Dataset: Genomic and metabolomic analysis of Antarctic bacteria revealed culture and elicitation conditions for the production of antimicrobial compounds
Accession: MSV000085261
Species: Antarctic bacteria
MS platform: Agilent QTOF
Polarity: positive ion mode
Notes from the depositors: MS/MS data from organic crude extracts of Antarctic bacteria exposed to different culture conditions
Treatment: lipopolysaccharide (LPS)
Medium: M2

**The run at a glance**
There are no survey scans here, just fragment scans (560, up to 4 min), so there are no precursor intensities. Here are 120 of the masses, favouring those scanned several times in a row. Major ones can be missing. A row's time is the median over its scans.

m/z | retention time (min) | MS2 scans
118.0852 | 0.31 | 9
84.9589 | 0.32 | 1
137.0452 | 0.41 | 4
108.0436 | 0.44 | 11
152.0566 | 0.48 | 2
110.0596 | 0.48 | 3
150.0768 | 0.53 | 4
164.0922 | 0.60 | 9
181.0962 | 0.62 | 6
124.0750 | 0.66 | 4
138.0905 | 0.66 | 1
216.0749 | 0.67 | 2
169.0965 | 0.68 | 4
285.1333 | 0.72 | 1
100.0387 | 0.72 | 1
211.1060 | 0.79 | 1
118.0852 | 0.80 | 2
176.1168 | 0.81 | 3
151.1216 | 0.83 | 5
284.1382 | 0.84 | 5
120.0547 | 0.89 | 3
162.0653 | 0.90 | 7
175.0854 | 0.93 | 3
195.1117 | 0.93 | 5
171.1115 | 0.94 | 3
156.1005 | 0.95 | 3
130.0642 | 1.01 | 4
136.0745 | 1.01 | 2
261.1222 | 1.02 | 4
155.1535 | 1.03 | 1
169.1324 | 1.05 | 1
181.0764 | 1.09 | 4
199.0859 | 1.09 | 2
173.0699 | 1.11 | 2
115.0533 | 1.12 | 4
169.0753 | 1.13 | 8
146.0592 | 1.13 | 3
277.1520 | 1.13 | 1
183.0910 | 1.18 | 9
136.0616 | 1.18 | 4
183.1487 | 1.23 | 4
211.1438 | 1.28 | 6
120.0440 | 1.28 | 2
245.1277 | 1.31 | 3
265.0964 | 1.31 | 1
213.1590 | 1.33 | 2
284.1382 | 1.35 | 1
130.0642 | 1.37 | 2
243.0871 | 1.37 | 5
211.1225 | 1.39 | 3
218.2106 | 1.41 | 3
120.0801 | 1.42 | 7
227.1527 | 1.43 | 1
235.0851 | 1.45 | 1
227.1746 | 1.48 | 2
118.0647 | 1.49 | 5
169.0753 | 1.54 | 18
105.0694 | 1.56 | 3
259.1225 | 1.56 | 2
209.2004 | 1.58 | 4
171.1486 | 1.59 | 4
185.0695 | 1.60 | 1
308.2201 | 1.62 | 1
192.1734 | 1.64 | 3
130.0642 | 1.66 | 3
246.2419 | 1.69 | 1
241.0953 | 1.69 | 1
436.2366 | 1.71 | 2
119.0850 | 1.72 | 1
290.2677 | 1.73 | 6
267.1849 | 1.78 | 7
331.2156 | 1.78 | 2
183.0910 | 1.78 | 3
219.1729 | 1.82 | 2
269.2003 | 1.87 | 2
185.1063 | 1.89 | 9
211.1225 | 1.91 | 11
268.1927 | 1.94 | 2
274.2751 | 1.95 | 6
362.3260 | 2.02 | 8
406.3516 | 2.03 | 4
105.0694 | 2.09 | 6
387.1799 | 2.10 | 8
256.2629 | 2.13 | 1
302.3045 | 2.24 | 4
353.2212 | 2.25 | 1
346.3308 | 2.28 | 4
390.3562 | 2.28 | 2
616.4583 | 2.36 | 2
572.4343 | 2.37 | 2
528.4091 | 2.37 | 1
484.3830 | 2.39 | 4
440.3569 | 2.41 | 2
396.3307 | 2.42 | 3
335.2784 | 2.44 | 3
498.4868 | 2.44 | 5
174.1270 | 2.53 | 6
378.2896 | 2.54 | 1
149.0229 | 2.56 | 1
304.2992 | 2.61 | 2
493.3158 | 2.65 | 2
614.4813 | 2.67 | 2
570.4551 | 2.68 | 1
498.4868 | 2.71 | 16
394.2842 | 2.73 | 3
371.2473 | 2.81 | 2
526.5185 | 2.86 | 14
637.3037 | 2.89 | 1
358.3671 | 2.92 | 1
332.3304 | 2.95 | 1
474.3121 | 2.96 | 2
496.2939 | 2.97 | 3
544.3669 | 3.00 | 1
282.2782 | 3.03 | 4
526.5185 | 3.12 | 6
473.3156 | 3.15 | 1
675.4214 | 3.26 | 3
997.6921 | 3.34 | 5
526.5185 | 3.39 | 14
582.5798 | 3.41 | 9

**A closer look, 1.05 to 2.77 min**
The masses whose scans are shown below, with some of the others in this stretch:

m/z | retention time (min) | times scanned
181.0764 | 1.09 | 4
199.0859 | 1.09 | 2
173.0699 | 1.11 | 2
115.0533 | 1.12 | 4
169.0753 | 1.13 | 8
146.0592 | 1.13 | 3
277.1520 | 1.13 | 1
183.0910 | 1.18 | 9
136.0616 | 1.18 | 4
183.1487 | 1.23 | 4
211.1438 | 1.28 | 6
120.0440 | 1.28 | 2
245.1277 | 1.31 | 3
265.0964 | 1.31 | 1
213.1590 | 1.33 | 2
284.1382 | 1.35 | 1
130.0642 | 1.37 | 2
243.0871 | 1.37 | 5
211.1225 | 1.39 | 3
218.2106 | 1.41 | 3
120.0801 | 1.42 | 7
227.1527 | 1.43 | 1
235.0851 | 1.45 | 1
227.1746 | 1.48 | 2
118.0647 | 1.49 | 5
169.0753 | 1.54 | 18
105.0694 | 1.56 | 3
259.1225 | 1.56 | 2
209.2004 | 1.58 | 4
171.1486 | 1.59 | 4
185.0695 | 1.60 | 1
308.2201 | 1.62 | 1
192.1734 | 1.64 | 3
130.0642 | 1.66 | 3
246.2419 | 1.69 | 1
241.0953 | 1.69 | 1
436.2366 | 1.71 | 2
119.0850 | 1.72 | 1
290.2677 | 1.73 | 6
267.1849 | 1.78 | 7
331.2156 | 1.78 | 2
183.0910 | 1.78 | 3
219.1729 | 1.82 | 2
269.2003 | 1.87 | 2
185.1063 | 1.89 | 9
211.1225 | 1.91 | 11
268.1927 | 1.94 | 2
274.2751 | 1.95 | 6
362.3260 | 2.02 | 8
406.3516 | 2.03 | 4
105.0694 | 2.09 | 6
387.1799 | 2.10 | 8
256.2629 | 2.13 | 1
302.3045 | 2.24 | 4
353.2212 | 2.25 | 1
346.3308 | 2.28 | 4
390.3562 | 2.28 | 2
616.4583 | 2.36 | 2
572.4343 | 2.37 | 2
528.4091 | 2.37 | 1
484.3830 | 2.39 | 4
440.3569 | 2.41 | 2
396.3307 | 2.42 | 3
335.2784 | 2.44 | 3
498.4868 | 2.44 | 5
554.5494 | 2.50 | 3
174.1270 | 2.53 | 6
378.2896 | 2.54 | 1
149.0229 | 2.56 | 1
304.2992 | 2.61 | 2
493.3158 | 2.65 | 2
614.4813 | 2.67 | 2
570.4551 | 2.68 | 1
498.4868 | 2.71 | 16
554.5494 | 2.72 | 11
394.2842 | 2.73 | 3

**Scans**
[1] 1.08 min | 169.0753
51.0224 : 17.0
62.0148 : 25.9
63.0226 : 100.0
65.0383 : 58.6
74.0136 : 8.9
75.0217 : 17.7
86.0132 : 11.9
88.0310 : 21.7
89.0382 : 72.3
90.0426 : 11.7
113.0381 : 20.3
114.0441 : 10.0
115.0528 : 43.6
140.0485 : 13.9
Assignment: [M+H]+ of C11H8N2; best candidate, uncertain: Norharman, c1ccc2c(c1)[nH]c1cnccc12. (p = 0.53).
Fragment ions:
  m/z 51.0224 C4H3+
  m/z 63.0226 C5H3+
  m/z 65.0383 C5H5+
  m/z 89.0382 C7H5+
  m/z 113.0381 C9H5+
  m/z 115.0528 C9H7+
  m/z 140.0485 C10H6N+
Possible structures for C11H8N2 [M+H]+ (probability):
  Norharman, c1ccc2c(c1)[nH]c1cnccc12: 53%
  C1=Cc2c[nH]c3cccc(c23)C=N1: 4%
  none of these: 43%

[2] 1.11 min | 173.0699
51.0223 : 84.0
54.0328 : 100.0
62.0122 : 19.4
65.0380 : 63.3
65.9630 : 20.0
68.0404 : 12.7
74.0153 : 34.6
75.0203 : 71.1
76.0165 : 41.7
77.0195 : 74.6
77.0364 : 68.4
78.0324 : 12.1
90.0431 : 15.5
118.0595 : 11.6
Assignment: C10H9N2O+; most likely C10H8N2O as [M+H]+. No structure assigned. This scan alone may not settle the call. (p = 0.88).
Fragment ions:
  m/z 51.0223 C4H3+
  m/z 54.0328 C3H4N+
  m/z 65.0380 C5H5+
  m/z 78.0324 C5H4N+

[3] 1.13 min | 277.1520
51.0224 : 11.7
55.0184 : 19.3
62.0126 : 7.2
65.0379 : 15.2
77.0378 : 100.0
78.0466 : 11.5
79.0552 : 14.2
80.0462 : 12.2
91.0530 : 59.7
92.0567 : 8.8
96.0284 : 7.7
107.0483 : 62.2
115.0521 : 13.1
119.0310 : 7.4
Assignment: C15H21N2O3+; most likely C15H20N2O3 as [M+H]+. No structure assigned. (p = 0.92).
Fragment ions:
  m/z 51.0224 C4H3+
  m/z 55.0184 C3H3O+
  m/z 65.0379 C5H5+
  m/z 77.0378 C6H5+
  m/z 79.0552 C6H7+
  m/z 91.0530 C7H7+
  m/z 107.0483 C7H7O+
Possible structures for C15H20N2O3 [M+H]+ (probability):
  Cyclo(Tyr-Leu), CC(C)CC1NC(=O)C(Cc2ccc(O)cc2)NC1=O: 23%
  none of these: 77%

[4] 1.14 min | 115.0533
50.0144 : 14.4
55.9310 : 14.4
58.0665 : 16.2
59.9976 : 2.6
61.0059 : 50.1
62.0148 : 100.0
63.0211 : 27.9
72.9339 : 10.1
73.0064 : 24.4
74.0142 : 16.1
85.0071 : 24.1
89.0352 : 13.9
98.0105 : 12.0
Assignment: Ion formula probably C9H7+. May be an in-source fragment. (p = 0.89)

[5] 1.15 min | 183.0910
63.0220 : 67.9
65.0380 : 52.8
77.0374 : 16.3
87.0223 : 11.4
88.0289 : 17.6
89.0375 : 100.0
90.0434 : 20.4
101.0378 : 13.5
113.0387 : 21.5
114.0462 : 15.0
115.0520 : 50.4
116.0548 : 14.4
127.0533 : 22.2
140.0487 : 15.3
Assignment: [M+H]+ of C12H10N2; best candidate, uncertain: Harman, Cc1nccc2c1[nH]c1ccccc12. (p = 0.53).
Fragment ions:
  m/z 63.0220 C5H3+
  m/z 65.0380 C5H5+
  m/z 77.0374 C6H5+
  m/z 89.0375 C7H5+
  m/z 101.0378 C8H5+
  m/z 113.0387 C9H5+
  m/z 127.0533 C10H7+
  m/z 140.0487 C10H6N+
Possible structures for C12H10N2 [M+H]+ (probability):
  Harman, Cc1nccc2c1[nH]c1ccccc12: 53%
  Marinoquinoline A, Cc1nc2ccccc2c2cc[nH]c12: 3%
  none of these: 44%

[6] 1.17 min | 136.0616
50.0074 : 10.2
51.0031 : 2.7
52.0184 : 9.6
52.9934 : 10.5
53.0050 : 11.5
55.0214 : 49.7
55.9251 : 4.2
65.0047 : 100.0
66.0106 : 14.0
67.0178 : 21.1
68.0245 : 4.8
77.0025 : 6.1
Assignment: Ion formula probably C5H6N5+. This scan alone may not settle the call. Much of the strong signal is not assigned to this ion.

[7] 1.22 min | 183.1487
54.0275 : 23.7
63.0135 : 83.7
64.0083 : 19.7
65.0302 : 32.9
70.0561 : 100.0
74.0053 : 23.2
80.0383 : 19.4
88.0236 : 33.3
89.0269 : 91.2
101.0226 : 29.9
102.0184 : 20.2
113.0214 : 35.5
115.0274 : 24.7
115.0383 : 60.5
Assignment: Ion formula probably C10H19N2O+. This scan alone may not settle the call. Much of the strong signal is not assigned to this ion.

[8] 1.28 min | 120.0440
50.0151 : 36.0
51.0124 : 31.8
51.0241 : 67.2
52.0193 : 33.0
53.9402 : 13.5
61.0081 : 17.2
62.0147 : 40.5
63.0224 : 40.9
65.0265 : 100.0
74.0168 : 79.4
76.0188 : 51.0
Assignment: C7H6NO+; most likely C7H5NO as [M+H]+. No structure assigned. (p = 0.92).
Fragment ions:
  m/z 51.0241 C4H3+
  m/z 52.0193 C3H2N+
  m/z 63.0224 C5H3+

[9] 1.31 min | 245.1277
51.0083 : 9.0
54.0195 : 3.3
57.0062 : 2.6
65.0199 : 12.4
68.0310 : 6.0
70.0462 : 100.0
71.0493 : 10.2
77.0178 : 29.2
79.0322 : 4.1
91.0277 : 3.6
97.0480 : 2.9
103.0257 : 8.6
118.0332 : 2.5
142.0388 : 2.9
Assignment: Ion formula probably C14H17N2O2+. This scan alone may not settle the call. Much of the strong signal is not assigned to this ion.

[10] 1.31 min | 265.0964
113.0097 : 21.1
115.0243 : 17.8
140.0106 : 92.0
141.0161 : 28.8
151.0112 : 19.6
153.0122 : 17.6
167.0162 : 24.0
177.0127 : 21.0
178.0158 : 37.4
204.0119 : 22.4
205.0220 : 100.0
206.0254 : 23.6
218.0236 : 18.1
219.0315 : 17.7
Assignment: Ion formula probably C16H13N2O2+. This scan alone may not settle the call. Much of the strong signal is not assigned to this ion.

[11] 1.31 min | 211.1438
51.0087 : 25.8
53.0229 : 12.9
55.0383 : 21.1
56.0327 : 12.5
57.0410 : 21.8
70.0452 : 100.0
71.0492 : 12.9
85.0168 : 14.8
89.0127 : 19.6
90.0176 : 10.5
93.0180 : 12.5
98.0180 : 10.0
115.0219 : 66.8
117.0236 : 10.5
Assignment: Ion formula probably C11H19N2O2+. This scan alone may not settle the call. Much of the strong signal is not assigned to this ion.

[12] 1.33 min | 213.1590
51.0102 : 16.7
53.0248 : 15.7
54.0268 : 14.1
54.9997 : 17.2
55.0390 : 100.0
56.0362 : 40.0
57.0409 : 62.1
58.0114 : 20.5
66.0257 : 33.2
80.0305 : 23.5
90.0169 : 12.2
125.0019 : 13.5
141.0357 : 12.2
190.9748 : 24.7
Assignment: Composition C11H21N2O2+; not identified further. This scan alone may not settle the call. Much of the strong signal is not assigned to this ion.

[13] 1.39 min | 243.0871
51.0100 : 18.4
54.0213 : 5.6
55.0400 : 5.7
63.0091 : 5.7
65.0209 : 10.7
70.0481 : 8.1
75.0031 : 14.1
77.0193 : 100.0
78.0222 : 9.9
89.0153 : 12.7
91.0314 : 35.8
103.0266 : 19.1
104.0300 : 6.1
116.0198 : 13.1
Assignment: Composition C12H11N4O2+; not identified further. This scan alone may not settle the call. Much of the strong signal is not assigned to this ion.

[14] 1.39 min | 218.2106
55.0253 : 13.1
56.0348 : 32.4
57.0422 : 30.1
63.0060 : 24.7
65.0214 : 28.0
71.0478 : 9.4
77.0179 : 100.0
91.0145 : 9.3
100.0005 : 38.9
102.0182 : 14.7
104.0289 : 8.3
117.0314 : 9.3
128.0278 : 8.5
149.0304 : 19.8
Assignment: Ion formula probably C12H28NO2+. This scan alone may not settle the call. Much of the strong signal is not assigned to this ion.

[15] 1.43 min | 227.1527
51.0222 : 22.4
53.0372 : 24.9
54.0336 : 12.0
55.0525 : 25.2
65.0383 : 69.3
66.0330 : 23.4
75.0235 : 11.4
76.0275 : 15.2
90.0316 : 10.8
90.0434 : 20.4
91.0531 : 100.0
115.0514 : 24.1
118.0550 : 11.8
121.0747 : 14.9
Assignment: C15H19N2+; most likely C15H18N2 as [M+H]+. No structure assigned. This scan alone may not settle the call. (p = 0.81).
Fragment ions:
  m/z 51.0222 C4H3+
  m/z 53.0372 C4H5+
  m/z 54.0336 C3H4N+
  m/z 55.0525 C4H7+
  m/z 65.0383 C5H5+
  m/z 66.0330 C4H4N+
  m/z 91.0531 C7H7+
  m/z 121.0747 C7H9N2+

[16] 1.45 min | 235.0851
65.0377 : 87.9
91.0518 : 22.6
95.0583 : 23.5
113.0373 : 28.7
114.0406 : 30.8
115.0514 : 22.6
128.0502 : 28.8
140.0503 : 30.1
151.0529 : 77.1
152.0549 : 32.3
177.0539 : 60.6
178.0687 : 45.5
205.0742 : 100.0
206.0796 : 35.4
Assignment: Ion formula probably C15H11N2O+. This scan alone may not settle the call.

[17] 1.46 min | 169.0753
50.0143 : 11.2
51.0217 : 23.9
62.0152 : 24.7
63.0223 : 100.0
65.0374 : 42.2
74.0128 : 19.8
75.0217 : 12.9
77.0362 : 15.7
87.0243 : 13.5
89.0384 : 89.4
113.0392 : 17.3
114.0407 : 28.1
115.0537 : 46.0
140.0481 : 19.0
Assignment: [M+H]+ of C11H8N2; best candidate, uncertain: Norharman, c1ccc2c(c1)[nH]c1cnccc12. (p = 0.53).
Fragment ions:
  m/z 51.0217 C4H3+
  m/z 63.0223 C5H3+
  m/z 65.0374 C5H5+
  m/z 89.0384 C7H5+
  m/z 113.0392 C9H5+
  m/z 115.0537 C9H7+
  m/z 140.0481 C10H6N+
Possible structures for C11H8N2 [M+H]+ (probability):
  Norharman, c1ccc2c(c1)[nH]c1cnccc12: 53%
  C1=Cc2c[nH]c3cccc(c23)C=N1: 4%
  none of these: 43%

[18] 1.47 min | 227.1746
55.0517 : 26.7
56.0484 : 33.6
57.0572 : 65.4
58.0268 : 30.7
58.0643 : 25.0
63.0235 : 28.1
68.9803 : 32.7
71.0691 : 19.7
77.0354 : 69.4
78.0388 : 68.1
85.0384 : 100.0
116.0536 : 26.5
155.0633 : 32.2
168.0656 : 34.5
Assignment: C12H23N2O2+; most likely C12H22N2O2 as [M+H]+. No structure assigned. This scan alone may not settle the call. (p = 0.71).
Fragment ions:
  m/z 56.0484 C3H6N+
  m/z 58.0643 C3H8N+
  m/z 63.0235 C5H3+
  m/z 85.0384 C3H5N2O+
Possible structures for C12H22N2O2 [M+H]+ (probability):
  1-N,2-N-bis(prop-2-enoxy)cyclohexane-1,2-diamine, C=CCONC1CCCCC1NOCC=C: 31%
  1-(2-aminoethylamino)-2-cyclooct-2-yn-1-yloxyethanol, NCCNC(O)COC1C#CCCCCC1: 3%
  none of these: 66%

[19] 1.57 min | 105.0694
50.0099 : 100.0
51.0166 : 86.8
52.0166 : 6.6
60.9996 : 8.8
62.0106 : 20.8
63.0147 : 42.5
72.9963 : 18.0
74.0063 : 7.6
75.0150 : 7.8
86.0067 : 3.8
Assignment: Composition C8H9+; not identified further. Much of the strong signal is not assigned to this ion.

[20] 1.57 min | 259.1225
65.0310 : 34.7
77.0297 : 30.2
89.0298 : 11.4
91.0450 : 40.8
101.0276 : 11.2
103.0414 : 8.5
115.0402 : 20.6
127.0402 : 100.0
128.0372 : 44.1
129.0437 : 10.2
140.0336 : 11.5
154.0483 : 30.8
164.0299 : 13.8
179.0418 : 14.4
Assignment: Composition C18H15N2+; not identified further. This scan alone may not settle the call. Much of the strong signal is not assigned to this ion.

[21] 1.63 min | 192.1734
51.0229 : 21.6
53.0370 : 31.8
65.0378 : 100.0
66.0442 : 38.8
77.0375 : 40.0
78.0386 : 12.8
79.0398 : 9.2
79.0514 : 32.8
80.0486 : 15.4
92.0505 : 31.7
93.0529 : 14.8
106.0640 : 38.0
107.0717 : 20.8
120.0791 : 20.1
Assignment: Composition C13H22N+; not identified further. (p = 1.00). Likely class: Pyridines and derivatives.
Fragment ions:
  m/z 51.0229 C4H3+
  m/z 53.0370 C4H5+
  m/z 65.0378 C5H5+
  m/z 77.0375 C6H5+
  m/z 80.0486 C5H6N+
  m/z 92.0505 C6H6N+
  m/z 106.0640 C7H8N+
  m/z 120.0791 C8H10N+

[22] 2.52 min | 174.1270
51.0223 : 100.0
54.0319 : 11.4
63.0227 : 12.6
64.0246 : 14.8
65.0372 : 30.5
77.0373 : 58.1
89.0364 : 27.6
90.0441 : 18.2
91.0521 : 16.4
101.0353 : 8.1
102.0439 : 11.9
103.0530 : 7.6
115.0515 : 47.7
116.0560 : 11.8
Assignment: Composition C12H16N+; not identified further. This scan alone may not settle the call. (p = 0.95).
Fragment ions:
  m/z 51.0223 C4H3+
  m/z 63.0227 C5H3+
  m/z 65.0372 C5H5+
  m/z 77.0373 C6H5+
  m/z 103.0530 C8H7+

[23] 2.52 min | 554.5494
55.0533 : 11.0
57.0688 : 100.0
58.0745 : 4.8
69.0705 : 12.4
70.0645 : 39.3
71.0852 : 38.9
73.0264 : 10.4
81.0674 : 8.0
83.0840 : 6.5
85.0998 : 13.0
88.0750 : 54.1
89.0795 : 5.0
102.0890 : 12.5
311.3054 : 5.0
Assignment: Ion formula probably C35H72NO3+. (p = 0.88).
Fragment ions:
  m/z 55.0533 C4H7+
  m/z 57.0688 C4H9+
  m/z 69.0705 C5H9+
  m/z 71.0852 C5H11+
  m/z 83.0840 C6H11+
  m/z 85.0998 C6H13+

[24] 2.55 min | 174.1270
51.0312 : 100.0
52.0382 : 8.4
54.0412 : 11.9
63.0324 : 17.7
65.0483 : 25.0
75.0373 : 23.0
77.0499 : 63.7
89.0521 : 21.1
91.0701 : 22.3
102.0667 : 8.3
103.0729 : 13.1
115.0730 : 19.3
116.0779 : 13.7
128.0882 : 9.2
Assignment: Composition C12H16N+; not identified further. This scan alone may not settle the call. Much of the strong signal is not assigned to this ion.

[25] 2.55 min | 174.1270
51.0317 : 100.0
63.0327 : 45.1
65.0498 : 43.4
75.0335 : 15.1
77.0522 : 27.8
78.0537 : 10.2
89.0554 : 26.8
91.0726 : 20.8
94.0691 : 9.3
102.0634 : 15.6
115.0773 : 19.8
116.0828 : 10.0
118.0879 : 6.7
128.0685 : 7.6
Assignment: Composition C12H16N+; not identified further. This scan alone may not settle the call. Much of the strong signal is not assigned to this ion.

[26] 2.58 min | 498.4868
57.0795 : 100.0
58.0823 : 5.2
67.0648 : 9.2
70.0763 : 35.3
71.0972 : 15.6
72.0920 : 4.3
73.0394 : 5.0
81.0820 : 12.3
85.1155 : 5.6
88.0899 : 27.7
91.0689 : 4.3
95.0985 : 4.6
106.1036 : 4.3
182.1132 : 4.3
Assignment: Composition C31H64NO3+; not identified further. This scan alone may not settle the call. Much of the strong signal is not assigned to this ion.

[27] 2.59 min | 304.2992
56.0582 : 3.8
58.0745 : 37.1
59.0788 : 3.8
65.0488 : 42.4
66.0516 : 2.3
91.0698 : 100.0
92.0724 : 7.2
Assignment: Composition C21H38N+; not identified further. Much of the strong signal is not assigned to this ion.

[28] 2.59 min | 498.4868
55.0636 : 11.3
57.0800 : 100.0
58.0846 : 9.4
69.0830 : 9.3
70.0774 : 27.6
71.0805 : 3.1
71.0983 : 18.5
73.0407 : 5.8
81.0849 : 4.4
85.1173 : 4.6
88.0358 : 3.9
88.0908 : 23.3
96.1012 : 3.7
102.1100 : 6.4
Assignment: Composition C31H64NO3+; not identified further. This scan alone may not settle the call. Much of the strong signal is not assigned to this ion.

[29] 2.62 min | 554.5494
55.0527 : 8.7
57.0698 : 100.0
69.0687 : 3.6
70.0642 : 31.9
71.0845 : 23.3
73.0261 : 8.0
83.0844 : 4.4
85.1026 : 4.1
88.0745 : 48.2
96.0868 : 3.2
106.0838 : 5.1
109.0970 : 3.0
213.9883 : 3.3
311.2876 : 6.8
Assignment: Ion formula probably C35H72NO3+. (p = 0.88).
Fragment ions:
  m/z 55.0527 C4H7+
  m/z 57.0698 C4H9+
  m/z 71.0845 C5H11+
  m/z 83.0844 C6H11+

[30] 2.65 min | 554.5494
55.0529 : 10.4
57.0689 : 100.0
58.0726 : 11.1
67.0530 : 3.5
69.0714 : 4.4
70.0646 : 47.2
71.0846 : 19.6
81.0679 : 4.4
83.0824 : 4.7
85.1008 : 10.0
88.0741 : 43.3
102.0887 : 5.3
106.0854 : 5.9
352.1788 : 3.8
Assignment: Ion formula probably C35H72NO3+. (p = 0.88).
Fragment ions:
  m/z 55.0529 C4H7+
  m/z 57.0689 C4H9+
  m/z 71.0846 C5H11+
  m/z 85.1008 C6H13+

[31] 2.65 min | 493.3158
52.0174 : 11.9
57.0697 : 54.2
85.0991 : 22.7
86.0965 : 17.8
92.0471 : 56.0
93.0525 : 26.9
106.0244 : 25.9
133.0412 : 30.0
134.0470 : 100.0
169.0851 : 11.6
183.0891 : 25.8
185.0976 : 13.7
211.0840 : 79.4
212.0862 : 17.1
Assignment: Fragments with one fitting formula: 86.0965 C5H12N+, 57.0697 C4H9+, 52.0174 C3H2N+. Commonly read as 86.0965 (leucine or isoleucine immonium), though other structures fit.

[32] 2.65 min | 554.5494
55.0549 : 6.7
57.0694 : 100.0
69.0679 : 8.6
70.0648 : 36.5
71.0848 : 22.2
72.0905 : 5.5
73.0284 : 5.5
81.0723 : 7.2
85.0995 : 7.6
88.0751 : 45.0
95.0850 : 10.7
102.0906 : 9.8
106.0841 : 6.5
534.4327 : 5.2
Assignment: Ion formula probably C35H72NO3+. (p = 0.88).
Fragment ions:
  m/z 55.0549 C4H7+
  m/z 57.0694 C4H9+
  m/z 71.0848 C5H11+
  m/z 73.0284 C3H5O2+
  m/z 85.0995 C6H13+
  m/z 95.0850 C7H11+

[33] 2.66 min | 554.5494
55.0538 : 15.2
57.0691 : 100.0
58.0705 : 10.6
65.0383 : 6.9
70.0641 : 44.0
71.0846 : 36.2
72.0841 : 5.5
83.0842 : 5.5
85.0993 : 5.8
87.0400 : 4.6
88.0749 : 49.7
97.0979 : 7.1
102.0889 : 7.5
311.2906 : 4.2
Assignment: Ion formula probably C35H72NO3+. (p = 0.88).
Fragment ions:
  m/z 55.0538 C4H7+
  m/z 57.0691 C4H9+
  m/z 65.0383 C5H5+
  m/z 71.0846 C5H11+
  m/z 83.0842 C6H11+
  m/z 85.0993 C6H13+
  m/z 311.2906 C20H39O2+

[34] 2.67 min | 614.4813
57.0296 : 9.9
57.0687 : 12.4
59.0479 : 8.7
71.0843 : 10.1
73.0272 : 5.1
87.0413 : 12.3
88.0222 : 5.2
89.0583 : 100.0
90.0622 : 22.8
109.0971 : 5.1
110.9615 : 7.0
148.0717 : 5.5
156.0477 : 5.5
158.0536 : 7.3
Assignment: Ion formula probably C31H68NO10+. (p = 0.65).
Fragment ions:
  m/z 57.0687 C4H9+
  m/z 59.0479 C3H7O+
  m/z 71.0843 C5H11+
  m/z 73.0272 C3H5O2+
  m/z 89.0583 C4H9O2+
Possible structures for C31H64O10 [M+NH4]+ (probability):
  CCCCCCCCCCCCCOCCOCCOCCOCCOCCOCCOCCOCCOCCO: 20%
  none of these: 80%

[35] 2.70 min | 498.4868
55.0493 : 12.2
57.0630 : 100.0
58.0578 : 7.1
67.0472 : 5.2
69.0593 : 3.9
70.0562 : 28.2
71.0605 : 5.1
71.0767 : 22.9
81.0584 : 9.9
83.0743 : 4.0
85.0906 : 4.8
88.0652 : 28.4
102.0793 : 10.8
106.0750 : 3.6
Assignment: Composition C31H64NO3+; not identified further. This scan alone may not settle the call. Much of the strong signal is not assigned to this ion.

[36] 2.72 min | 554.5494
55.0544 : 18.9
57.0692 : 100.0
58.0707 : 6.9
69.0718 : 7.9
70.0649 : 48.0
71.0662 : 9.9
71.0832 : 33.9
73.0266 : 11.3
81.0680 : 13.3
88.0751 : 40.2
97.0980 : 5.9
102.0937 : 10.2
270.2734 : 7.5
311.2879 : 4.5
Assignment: Ranked ion formulas (unconfirmed): C35H72NO3+, score 0.75. If right, neutral C35H71NO3, [M+H]+. Under C35H72NO3+: peaks explained: 88.0751 C4H10NO+, 81.0680 C6H9+, 73.0266 C3H5O2+, 70.0649 C4H8N+, 57.0692 C4H9+, 55.0544 C4H7+.

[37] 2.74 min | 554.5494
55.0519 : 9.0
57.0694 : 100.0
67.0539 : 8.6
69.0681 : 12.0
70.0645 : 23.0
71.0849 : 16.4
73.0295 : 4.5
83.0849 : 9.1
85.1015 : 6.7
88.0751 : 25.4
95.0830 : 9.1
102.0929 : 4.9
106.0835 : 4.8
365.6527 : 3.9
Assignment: Ion formula probably C35H72NO3+. (p = 0.88).
Fragment ions:
  m/z 57.0694 C4H9+
  m/z 67.0539 C5H7+
  m/z 69.0681 C5H9+
  m/z 71.0849 C5H11+
  m/z 73.0295 C3H5O2+
  m/z 83.0849 C6H11+
  m/z 85.1015 C6H13+

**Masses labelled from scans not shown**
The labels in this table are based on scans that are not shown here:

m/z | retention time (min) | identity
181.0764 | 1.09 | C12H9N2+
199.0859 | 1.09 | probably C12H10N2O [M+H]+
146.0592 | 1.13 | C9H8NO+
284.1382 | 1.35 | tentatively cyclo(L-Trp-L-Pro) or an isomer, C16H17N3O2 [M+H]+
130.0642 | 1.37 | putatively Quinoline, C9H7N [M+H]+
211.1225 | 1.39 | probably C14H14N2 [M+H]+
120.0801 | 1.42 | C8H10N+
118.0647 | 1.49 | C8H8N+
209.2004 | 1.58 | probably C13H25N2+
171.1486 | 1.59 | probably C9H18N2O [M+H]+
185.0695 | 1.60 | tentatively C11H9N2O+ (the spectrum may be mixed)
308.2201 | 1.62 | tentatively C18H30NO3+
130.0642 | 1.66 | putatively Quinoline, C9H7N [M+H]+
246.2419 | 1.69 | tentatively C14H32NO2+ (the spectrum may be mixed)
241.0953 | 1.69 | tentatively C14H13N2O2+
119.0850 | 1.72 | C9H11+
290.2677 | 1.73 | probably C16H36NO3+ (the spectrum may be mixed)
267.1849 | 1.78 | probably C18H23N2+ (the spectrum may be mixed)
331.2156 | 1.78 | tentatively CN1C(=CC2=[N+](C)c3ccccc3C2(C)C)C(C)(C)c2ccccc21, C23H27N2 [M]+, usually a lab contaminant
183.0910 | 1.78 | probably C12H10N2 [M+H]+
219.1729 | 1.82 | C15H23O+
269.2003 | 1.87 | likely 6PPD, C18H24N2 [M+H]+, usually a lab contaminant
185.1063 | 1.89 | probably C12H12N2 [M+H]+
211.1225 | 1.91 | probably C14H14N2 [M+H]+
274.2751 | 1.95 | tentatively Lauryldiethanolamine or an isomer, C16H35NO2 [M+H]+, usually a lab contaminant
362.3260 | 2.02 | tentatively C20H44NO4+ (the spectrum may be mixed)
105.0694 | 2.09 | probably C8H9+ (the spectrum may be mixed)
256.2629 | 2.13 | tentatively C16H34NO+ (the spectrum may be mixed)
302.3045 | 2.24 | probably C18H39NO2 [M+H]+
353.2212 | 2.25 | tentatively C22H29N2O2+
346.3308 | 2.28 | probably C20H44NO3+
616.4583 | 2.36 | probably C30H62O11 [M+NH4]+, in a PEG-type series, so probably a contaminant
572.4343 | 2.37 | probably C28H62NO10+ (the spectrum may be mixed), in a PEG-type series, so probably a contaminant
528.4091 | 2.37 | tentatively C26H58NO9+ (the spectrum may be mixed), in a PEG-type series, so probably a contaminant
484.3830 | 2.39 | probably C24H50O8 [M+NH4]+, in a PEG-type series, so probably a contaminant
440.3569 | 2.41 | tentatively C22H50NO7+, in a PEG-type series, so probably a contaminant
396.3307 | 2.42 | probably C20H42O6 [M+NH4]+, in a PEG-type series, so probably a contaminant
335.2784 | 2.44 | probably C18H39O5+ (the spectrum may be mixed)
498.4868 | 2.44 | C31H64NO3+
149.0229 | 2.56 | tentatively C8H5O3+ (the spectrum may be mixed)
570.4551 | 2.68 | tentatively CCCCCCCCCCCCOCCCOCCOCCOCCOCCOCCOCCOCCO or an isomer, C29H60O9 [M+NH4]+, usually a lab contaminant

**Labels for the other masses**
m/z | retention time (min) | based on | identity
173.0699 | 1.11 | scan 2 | probably C10H8N2O [M+H]+
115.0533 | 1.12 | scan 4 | tentatively C9H7+
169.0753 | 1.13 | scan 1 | tentatively Norharman, C11H8N2 [M+H]+
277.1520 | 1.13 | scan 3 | probably C15H20N2O3 [M+H]+
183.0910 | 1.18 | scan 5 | tentatively Harman, C12H10N2 [M+H]+
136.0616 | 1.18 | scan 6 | tentatively C5H6N5+ (the spectrum may be mixed)
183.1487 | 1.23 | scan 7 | tentatively C10H19N2O+ (the spectrum may be mixed)
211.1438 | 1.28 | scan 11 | tentatively C11H19N2O2+ (the spectrum may be mixed)
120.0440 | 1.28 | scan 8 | probably C7H5NO [M+H]+
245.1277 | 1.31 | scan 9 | tentatively C14H17N2O2+ (the spectrum may be mixed)
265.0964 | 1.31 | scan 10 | tentatively C16H13N2O2+ (the spectrum may be mixed)
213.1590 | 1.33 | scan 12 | probably C11H21N2O2+ (the spectrum may be mixed)
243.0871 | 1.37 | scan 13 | probably C12H11N4O2+ (the spectrum may be mixed)
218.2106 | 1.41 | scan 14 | tentatively C12H28NO2+ (the spectrum may be mixed)
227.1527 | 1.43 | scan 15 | probably C15H18N2 [M+H]+
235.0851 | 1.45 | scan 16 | tentatively C15H11N2O+
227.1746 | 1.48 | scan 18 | probably C12H22N2O2 [M+H]+
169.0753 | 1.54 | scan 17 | tentatively Norharman, C11H8N2 [M+H]+
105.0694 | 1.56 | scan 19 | probably C8H9+ (the spectrum may be mixed)
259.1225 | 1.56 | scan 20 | probably C18H15N2+ (the spectrum may be mixed)
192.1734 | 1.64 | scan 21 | C13H22N+
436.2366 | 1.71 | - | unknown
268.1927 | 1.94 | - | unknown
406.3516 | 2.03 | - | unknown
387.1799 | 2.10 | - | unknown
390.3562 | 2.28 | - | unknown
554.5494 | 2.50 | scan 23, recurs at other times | tentatively C35H72NO3+ (perhaps background, or a peak's tail)
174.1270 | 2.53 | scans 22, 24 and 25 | probably C12H16N+
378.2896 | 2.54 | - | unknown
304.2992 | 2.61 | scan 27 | probably C21H38N+ (the spectrum may be mixed)
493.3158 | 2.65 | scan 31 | unknown
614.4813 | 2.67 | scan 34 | tentatively C31H68NO10+
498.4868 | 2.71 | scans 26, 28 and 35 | probably C31H64NO3+ (the spectrum may be mixed)
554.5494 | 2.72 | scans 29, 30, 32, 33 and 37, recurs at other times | tentatively C35H72NO3+ (perhaps background, or a peak's tail)
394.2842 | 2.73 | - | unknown